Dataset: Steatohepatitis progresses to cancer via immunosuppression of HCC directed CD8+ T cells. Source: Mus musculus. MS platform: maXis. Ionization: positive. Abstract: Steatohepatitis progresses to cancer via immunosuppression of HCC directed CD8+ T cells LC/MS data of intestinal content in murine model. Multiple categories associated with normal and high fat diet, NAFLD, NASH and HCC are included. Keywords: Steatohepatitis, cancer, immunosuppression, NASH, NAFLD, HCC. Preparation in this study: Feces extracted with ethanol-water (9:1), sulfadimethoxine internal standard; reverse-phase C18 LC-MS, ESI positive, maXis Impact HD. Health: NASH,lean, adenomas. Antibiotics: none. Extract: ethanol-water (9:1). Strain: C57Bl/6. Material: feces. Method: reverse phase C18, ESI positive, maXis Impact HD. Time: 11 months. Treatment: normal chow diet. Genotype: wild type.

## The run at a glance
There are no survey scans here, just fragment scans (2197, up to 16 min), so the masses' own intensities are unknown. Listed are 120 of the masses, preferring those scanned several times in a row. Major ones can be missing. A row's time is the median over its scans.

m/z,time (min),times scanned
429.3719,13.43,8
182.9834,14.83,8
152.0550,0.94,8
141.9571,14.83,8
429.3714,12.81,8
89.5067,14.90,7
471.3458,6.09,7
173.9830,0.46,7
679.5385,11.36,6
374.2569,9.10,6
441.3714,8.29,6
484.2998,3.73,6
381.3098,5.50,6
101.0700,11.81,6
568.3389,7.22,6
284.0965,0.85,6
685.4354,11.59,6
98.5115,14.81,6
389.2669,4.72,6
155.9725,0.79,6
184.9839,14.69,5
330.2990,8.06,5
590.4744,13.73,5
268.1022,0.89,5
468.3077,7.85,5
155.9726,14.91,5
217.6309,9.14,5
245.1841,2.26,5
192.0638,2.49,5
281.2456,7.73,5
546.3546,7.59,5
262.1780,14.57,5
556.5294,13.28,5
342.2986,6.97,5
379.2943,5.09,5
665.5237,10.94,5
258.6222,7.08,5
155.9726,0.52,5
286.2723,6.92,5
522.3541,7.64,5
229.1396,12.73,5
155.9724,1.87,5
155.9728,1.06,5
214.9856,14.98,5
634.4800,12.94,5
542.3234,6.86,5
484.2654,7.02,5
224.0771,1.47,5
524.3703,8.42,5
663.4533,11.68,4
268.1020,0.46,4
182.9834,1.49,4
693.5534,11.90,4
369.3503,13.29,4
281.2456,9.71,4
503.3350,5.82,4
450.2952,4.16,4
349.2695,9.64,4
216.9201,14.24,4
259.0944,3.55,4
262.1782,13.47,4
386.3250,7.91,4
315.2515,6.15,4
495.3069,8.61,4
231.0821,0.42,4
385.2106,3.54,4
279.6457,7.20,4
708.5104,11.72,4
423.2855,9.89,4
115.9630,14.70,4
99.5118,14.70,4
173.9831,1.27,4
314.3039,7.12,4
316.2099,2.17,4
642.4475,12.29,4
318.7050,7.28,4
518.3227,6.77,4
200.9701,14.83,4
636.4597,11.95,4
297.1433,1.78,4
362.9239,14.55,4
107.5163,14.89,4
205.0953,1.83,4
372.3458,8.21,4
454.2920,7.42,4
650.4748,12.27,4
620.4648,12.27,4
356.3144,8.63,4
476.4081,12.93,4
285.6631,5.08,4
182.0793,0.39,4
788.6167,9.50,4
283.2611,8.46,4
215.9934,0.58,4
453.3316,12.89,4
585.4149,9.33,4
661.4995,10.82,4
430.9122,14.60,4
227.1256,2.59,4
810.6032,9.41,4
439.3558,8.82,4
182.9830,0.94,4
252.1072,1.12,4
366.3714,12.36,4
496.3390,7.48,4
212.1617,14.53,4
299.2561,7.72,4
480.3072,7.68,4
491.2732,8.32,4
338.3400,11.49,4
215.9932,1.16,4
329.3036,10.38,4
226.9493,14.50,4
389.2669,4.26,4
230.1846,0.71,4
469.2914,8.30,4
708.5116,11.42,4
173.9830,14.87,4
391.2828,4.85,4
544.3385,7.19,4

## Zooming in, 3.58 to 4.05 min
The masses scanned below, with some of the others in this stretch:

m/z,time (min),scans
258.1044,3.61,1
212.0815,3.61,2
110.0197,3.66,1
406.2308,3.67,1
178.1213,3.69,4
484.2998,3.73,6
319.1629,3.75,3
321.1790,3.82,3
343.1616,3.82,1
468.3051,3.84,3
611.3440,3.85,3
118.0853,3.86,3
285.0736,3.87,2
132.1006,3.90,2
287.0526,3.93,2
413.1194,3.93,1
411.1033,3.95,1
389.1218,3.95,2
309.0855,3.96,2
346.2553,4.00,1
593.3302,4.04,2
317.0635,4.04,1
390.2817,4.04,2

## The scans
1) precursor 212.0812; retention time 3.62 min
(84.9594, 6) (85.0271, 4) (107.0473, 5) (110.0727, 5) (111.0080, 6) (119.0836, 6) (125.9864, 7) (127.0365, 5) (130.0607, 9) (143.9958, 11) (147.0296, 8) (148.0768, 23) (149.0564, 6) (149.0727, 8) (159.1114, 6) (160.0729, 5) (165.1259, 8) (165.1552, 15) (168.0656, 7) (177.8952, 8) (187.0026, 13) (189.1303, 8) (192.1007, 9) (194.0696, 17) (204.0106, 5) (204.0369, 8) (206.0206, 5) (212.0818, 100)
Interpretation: Losses from the precursor: H2O to 194.0696. No confident formula. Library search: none.

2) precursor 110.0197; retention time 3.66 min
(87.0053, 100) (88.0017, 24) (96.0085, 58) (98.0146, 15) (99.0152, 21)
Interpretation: Likely inorganic or metal-containing ion. (p = 0.81)

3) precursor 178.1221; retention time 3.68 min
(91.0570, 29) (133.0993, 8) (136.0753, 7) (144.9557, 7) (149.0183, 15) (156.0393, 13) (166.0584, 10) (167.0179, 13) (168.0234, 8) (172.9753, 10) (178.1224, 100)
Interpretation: Tentative composition C11H16NO+. A better scan would help confirm this.

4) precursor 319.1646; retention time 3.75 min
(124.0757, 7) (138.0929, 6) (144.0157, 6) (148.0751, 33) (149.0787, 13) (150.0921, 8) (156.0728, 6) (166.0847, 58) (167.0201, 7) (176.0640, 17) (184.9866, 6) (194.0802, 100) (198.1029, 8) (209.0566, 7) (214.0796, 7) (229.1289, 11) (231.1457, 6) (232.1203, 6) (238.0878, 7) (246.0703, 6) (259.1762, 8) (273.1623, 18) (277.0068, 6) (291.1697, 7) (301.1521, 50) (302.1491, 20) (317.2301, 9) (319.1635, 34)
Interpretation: Tentative composition C17H23N2O4+. (p = 0.59).
Structure candidates for C17H22N2O4 [M+H]+, most likely first:
- CCc1c(Cc2[nH]c(C(=O)O)c(C)c2CC)[nH]c(C(=O)O)c1C, p=0.14
- none of these, p=0.86
Peak formulas, by exact mass:
- m/z 319.1635 C17H23N2O4+ (precursor)
- m/z 301.1521 C17H21N2O3+ (H2O lost)
- m/z 291.1697 C16H23N2O3+ (CO lost)
- m/z 273.1623 C16H21N2O2+ (CH2O2 lost)
- m/z 238.0878 C15H12NO2+
- m/z 209.0566 C9H9N2O4+ (C8H14 lost)
- m/z 194.0802 C10H12NO3+ (C7H11NO lost)
- m/z 166.0847 C9H12NO2+ (C8H11NO2 lost)
- m/z 150.0921 C9H12NO+ (C8H11NO3 lost)
- m/z 148.0751 C9H10NO+ (C8H13NO3 lost)
- m/z 138.0929 C8H12NO+ (C9H11NO3 lost)
- m/z 124.0757 C7H10NO+ (C10H13NO3 lost)

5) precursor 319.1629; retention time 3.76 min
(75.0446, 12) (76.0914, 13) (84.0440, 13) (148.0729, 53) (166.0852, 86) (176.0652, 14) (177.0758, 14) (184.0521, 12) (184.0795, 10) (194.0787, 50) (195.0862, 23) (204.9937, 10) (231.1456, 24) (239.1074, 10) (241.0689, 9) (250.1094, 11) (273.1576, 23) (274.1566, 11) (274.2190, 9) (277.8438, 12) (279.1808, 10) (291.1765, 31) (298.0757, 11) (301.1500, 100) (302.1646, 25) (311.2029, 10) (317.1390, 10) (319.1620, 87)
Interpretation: The ion is C17H23N2O4+. A better scan would help confirm this.

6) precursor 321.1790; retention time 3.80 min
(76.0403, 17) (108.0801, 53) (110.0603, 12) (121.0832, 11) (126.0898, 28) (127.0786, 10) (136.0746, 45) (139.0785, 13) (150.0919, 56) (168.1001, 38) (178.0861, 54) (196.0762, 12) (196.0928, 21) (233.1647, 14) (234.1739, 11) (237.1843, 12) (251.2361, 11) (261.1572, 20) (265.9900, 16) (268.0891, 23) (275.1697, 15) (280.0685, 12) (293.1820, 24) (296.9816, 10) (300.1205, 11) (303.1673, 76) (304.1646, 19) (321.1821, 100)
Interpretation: Likely formula C17H24N2O4 ([M+H]+, ion C17H25N2O4+). A better scan would help confirm this. (p = 0.90).
Peak formulas, by exact mass:
- m/z 321.1821 C17H25N2O4+ (precursor)
- m/z 303.1673 C17H23N2O3+ (H2O lost)
- m/z 261.1572 C15H21N2O2+ (C2H4O2 lost)
- m/z 237.1843 C15H25O2+ (C2N2O2 lost)
- m/z 233.1647 C14H21N2O+ (C3H4O3 lost)
- m/z 178.0861 C10H12NO2+ (C7H13NO2 lost)
- m/z 168.1001 C9H14NO2+ (C8H11NO2 lost)
- m/z 150.0919 C9H12NO+ (C8H13NO3 lost)
- m/z 136.0746 C8H10NO+ (C9H15NO3 lost)
- m/z 126.0898 C7H12NO+ (C10H13NO3 lost)
- m/z 110.0603 C6H8NO+
- m/z 108.0801 C7H10N+
- m/z 76.0403 C2H6NO2+

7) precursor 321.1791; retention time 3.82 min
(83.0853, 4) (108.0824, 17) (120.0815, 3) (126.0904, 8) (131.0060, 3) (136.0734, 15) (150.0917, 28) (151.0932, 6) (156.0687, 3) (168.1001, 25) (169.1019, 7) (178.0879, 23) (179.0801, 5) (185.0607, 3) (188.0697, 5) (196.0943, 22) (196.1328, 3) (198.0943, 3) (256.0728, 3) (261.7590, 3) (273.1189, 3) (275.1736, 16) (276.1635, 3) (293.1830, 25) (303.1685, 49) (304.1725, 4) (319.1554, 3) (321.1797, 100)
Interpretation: Likely formula C17H24N2O4 ([M+H]+, ion C17H25N2O4+). (p = 0.89).
Peak formulas, by exact mass:
- m/z 321.1797 C17H25N2O4+ (precursor)
- m/z 303.1685 C17H23N2O3+ (H2O lost)
- m/z 293.1830 C16H25N2O3+ (CO lost)
- m/z 275.1736 C16H23N2O2+ (CH2O2 lost)
- m/z 196.1328 C11H18NO2+ (C6H7NO2 lost)
- m/z 188.0697 C11H10NO2+ (C6H15NO2 lost)
- m/z 179.0801 C9H11N2O2+ (C8H14O2 lost)
- m/z 178.0879 C10H12NO2+ (C7H13NO2 lost)
- m/z 168.1001 C9H14NO2+ (C8H11NO2 lost)
- m/z 150.0917 C9H12NO+ (C8H13NO3 lost)
- m/z 126.0904 C7H12NO+ (C10H13NO3 lost)
- m/z 120.0815 C8H10N+
- m/z 108.0824 C7H10N+
- m/z 83.0853 C6H11+

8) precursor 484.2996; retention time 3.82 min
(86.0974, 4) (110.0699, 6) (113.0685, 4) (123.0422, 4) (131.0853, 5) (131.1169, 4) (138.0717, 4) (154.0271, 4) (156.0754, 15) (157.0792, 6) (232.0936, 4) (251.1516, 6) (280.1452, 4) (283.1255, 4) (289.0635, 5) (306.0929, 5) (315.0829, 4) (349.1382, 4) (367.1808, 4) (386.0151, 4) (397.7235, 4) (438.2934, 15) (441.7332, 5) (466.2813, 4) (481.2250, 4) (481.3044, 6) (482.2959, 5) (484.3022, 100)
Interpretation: Losses from the precursor: CH2O2 to 438.2934. Low-mass fragments fit 86.0974 C5H12N+. No confident formula. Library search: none.

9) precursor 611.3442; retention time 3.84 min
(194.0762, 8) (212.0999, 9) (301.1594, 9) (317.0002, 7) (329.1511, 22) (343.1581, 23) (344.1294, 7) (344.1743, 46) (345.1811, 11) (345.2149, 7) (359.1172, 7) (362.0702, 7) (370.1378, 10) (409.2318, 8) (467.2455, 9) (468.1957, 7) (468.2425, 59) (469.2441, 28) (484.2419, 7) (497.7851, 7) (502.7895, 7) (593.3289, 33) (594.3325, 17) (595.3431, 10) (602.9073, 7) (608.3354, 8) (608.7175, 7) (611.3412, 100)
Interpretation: Likely formula C33H46N4O7 ([M+H]+, ion C33H47N4O7+). (p = 0.87). Class: Tetrapyrroles and derivatives. A better scan would help confirm this.
Structure candidates for C33H46N4O7 [M+H]+, most likely first:
- CCC1C(C=C2NC(Cc3[nH]c(CC4NC(=O)C(C(C)O)=C4C)c(C)c3CCC(=O)O)=C(CCC(=O)O)C2C)NC(=O)C1C, p=0.05
- CC=C1C(O)NC(Cc2[nH]c(C=c3[nH]c(=C(O)C4NC(=O)C(C)C4CC)c(C)c3CCC(=O)O)c(CCC(=O)O)c2C)C1C, p=0.05
- none of these, p=0.90
Peak formulas, by exact mass:
- m/z 611.3412 C33H47N4O7+ (precursor)
- m/z 593.3289 C33H45N4O6+ (H2O lost)
- m/z 484.2419 C26H34N3O6+ (C7H13NO lost)
- m/z 409.2318 C21H33N2O6+
- m/z 370.1378 C19H20N3O5+
- m/z 344.1743 C22H22N3O+
- m/z 343.1581 C14H23N4O6+
- m/z 301.1594 C22H21O+
- m/z 194.0762 C5H12N3O5+

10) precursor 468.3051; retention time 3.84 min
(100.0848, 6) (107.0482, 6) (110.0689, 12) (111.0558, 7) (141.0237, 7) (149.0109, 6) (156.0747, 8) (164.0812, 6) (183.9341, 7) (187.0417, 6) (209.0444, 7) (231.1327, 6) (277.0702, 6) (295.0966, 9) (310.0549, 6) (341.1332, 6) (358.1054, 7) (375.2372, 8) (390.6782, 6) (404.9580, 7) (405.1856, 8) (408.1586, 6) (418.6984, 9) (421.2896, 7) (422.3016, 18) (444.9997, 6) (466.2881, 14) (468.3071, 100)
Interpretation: Tentative composition C24H42N3O6+. A better scan would help confirm this.

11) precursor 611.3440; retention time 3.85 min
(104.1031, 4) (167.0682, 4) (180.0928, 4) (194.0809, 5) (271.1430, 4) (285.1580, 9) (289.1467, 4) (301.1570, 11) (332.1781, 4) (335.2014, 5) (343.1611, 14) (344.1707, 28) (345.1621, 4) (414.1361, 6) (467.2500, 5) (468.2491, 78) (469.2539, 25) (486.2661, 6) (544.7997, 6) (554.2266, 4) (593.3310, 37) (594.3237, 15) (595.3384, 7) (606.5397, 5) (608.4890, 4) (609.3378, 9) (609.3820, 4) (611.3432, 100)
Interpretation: Likely formula C33H46N4O7 ([M+H]+, ion C33H47N4O7+). (p = 0.91). Class: Tetrapyrroles and derivatives. A better scan would help confirm this.
Structure candidates for C33H46N4O7 [M+H]+, most likely first:
- CCC1C(C=C2NC(Cc3[nH]c(CC4NC(=O)C(C(C)O)=C4C)c(C)c3CCC(=O)O)=C(CCC(=O)O)C2C)NC(=O)C1C, p=0.06
- CC=C1C(O)NC(Cc2[nH]c(C=c3[nH]c(=C(O)C4NC(=O)C(C)C4CC)c(C)c3CCC(=O)O)c(CCC(=O)O)c2C)C1C, p=0.05
- none of these, p=0.89
Peak formulas, by exact mass:
- m/z 594.3237 C33H44N3O7+ (NH3 lost)
- m/z 593.3310 C33H45N4O6+ (H2O lost)
- m/z 486.2661 C31H36NO4+
- m/z 344.1707 C16H26NO7+
- m/z 343.1611 C14H23N4O6+
- m/z 335.2014 C23H27O2+
- m/z 289.1467 C18H17N4+
- m/z 271.1430 C16H19N2O2+
- m/z 194.0809 C10H12NO3+

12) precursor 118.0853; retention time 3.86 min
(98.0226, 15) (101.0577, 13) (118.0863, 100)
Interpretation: Tentative composition C5H12NO2+.

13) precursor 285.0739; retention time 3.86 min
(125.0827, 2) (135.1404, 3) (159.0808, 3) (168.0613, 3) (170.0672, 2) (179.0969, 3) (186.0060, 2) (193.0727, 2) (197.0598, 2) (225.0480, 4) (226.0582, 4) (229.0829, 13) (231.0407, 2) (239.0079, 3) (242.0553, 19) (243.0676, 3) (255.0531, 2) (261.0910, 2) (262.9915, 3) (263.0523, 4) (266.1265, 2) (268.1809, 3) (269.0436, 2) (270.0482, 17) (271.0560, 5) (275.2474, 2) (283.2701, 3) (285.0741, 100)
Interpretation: Tentative composition C16H13O5+.

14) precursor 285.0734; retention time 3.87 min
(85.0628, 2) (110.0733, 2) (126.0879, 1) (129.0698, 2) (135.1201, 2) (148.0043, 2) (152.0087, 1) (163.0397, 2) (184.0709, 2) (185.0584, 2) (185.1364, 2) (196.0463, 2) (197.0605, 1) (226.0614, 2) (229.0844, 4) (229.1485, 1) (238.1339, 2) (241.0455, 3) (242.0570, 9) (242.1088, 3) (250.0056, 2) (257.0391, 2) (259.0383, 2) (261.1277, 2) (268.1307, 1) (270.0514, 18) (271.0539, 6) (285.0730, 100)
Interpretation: Tentative composition C16H13O5+. (p = 0.68).
Peak formulas, by exact mass:
- m/z 285.0730 C16H13O5+ (precursor)
- m/z 229.0844 C14H13O3+ (C2O2 lost)
- m/z 197.0605 C13H9O2+ (C3H4O3 lost)
- m/z 185.0584 C12H9O2+ (C4H4O3 lost)
- m/z 163.0397 C9H7O3+ (C7H6O2 lost)
- m/z 129.0698 C10H9+ (C6H4O5 lost)

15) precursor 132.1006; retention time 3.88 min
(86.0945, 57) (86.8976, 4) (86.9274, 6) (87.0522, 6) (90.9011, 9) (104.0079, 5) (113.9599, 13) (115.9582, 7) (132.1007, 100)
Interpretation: Tentative composition C6H14NO2+. A better scan would help confirm this.

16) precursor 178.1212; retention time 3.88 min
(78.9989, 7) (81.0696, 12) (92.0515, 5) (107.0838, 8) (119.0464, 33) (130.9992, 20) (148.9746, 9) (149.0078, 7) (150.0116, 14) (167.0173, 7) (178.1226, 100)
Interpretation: The ion is C11H16NO+. A better scan would help confirm this.

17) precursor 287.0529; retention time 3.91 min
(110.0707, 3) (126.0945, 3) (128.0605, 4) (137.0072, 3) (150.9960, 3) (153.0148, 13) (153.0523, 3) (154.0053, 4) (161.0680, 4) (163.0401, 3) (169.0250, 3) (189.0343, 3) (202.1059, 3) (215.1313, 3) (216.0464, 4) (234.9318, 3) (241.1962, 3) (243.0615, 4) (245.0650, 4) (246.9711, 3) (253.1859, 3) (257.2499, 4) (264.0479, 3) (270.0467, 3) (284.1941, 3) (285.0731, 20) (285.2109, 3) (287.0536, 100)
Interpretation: Tentative composition C15H11O6+. A better scan would help confirm this.

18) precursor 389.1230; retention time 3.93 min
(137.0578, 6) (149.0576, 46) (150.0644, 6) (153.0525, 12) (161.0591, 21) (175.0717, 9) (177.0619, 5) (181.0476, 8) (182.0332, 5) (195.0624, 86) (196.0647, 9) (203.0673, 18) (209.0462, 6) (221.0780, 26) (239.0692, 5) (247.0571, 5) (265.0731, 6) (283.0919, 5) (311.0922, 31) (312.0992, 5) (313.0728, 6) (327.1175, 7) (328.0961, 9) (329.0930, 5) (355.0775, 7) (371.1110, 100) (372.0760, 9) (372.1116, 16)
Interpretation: The ion is C20H21O8+. A better scan would help confirm this. Some main peaks are unassigned, so the spectrum may be mixed.

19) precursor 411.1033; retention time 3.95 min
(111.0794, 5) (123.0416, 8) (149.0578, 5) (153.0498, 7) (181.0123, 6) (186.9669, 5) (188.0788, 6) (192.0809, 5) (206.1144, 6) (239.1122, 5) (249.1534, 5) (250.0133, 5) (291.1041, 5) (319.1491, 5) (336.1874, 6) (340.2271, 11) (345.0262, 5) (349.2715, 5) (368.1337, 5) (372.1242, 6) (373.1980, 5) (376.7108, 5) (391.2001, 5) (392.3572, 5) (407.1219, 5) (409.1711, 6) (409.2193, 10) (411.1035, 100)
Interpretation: Tentative composition C20H20NaO8+. This ion alone may not settle the call.

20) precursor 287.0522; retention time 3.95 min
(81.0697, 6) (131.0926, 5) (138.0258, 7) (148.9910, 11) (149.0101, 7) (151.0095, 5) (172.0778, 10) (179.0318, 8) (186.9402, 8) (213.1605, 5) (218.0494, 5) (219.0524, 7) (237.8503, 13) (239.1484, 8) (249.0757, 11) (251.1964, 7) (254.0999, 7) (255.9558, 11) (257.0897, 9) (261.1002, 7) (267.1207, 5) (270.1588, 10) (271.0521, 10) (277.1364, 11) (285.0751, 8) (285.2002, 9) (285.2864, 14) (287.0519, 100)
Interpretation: Tentative composition C15H11O6+. A better scan would help confirm this.

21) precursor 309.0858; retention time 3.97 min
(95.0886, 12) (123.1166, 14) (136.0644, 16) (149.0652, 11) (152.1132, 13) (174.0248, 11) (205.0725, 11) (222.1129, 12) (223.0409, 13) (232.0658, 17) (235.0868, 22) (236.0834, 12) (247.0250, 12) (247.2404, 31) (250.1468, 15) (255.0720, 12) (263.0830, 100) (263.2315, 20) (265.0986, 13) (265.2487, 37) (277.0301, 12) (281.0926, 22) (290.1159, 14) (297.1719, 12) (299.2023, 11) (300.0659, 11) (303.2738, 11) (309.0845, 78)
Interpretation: The ion is C17H13N2O4+. A better scan would help confirm this.

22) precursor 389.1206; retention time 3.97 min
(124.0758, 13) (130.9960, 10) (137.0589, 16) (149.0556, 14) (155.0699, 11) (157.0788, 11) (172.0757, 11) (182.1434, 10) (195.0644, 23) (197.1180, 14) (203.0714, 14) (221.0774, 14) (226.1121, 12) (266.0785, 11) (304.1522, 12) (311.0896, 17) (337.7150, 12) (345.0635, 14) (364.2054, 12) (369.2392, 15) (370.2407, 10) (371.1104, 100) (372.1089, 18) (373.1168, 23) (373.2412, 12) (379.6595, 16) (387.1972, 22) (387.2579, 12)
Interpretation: Tentative composition C20H21O8+. A better scan would help confirm this.

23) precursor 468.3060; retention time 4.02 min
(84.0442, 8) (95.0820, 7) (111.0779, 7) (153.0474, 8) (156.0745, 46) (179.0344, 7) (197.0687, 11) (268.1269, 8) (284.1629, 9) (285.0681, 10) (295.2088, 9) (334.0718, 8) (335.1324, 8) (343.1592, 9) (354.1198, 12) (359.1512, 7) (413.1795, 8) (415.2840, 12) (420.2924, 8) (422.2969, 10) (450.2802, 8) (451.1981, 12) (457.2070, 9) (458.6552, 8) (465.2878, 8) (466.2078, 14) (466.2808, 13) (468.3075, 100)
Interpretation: Tentative composition C24H42N3O6+. A better scan would help confirm this.

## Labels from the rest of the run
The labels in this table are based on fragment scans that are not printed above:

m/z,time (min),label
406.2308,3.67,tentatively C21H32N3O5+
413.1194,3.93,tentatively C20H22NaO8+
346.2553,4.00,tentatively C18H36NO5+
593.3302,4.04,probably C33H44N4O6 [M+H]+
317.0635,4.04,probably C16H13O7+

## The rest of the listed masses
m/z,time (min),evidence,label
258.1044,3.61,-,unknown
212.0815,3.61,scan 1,unknown
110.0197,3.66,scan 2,probably an inorganic or metal-containing ion
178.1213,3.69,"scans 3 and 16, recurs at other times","tentatively C11H16NO+ (perhaps background, or a peak's tail)"
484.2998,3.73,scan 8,unknown
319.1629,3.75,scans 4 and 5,tentatively C17H23N2O4+
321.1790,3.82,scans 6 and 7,probably C17H24N2O4 [M+H]+
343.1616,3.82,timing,probably [M+Na]+ of the molecule that gives 321.1790 (C17H24N2O4)
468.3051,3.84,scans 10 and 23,tentatively C24H42N3O6+
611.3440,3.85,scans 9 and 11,probably C33H46N4O7 [M+H]+
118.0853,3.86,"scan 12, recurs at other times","tentatively C5H12NO2+ (perhaps background, or a peak's tail)"
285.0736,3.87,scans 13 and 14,tentatively C16H13O5+
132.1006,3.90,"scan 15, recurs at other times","tentatively C6H14NO2+ (perhaps background, or a peak's tail)"
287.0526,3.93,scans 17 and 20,tentatively C15H11O6+
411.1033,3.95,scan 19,tentatively C20H20NaO8+
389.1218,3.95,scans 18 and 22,probably C20H21O8+ (the spectrum may be mixed)
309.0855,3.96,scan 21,probably C17H13N2O4+
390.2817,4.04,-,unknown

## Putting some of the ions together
- At 3.82 min, 2 masses probably come from one molecule, C17H24N2O4: 321.1790 [M+H]+ and 343.1616 [M+Na]+.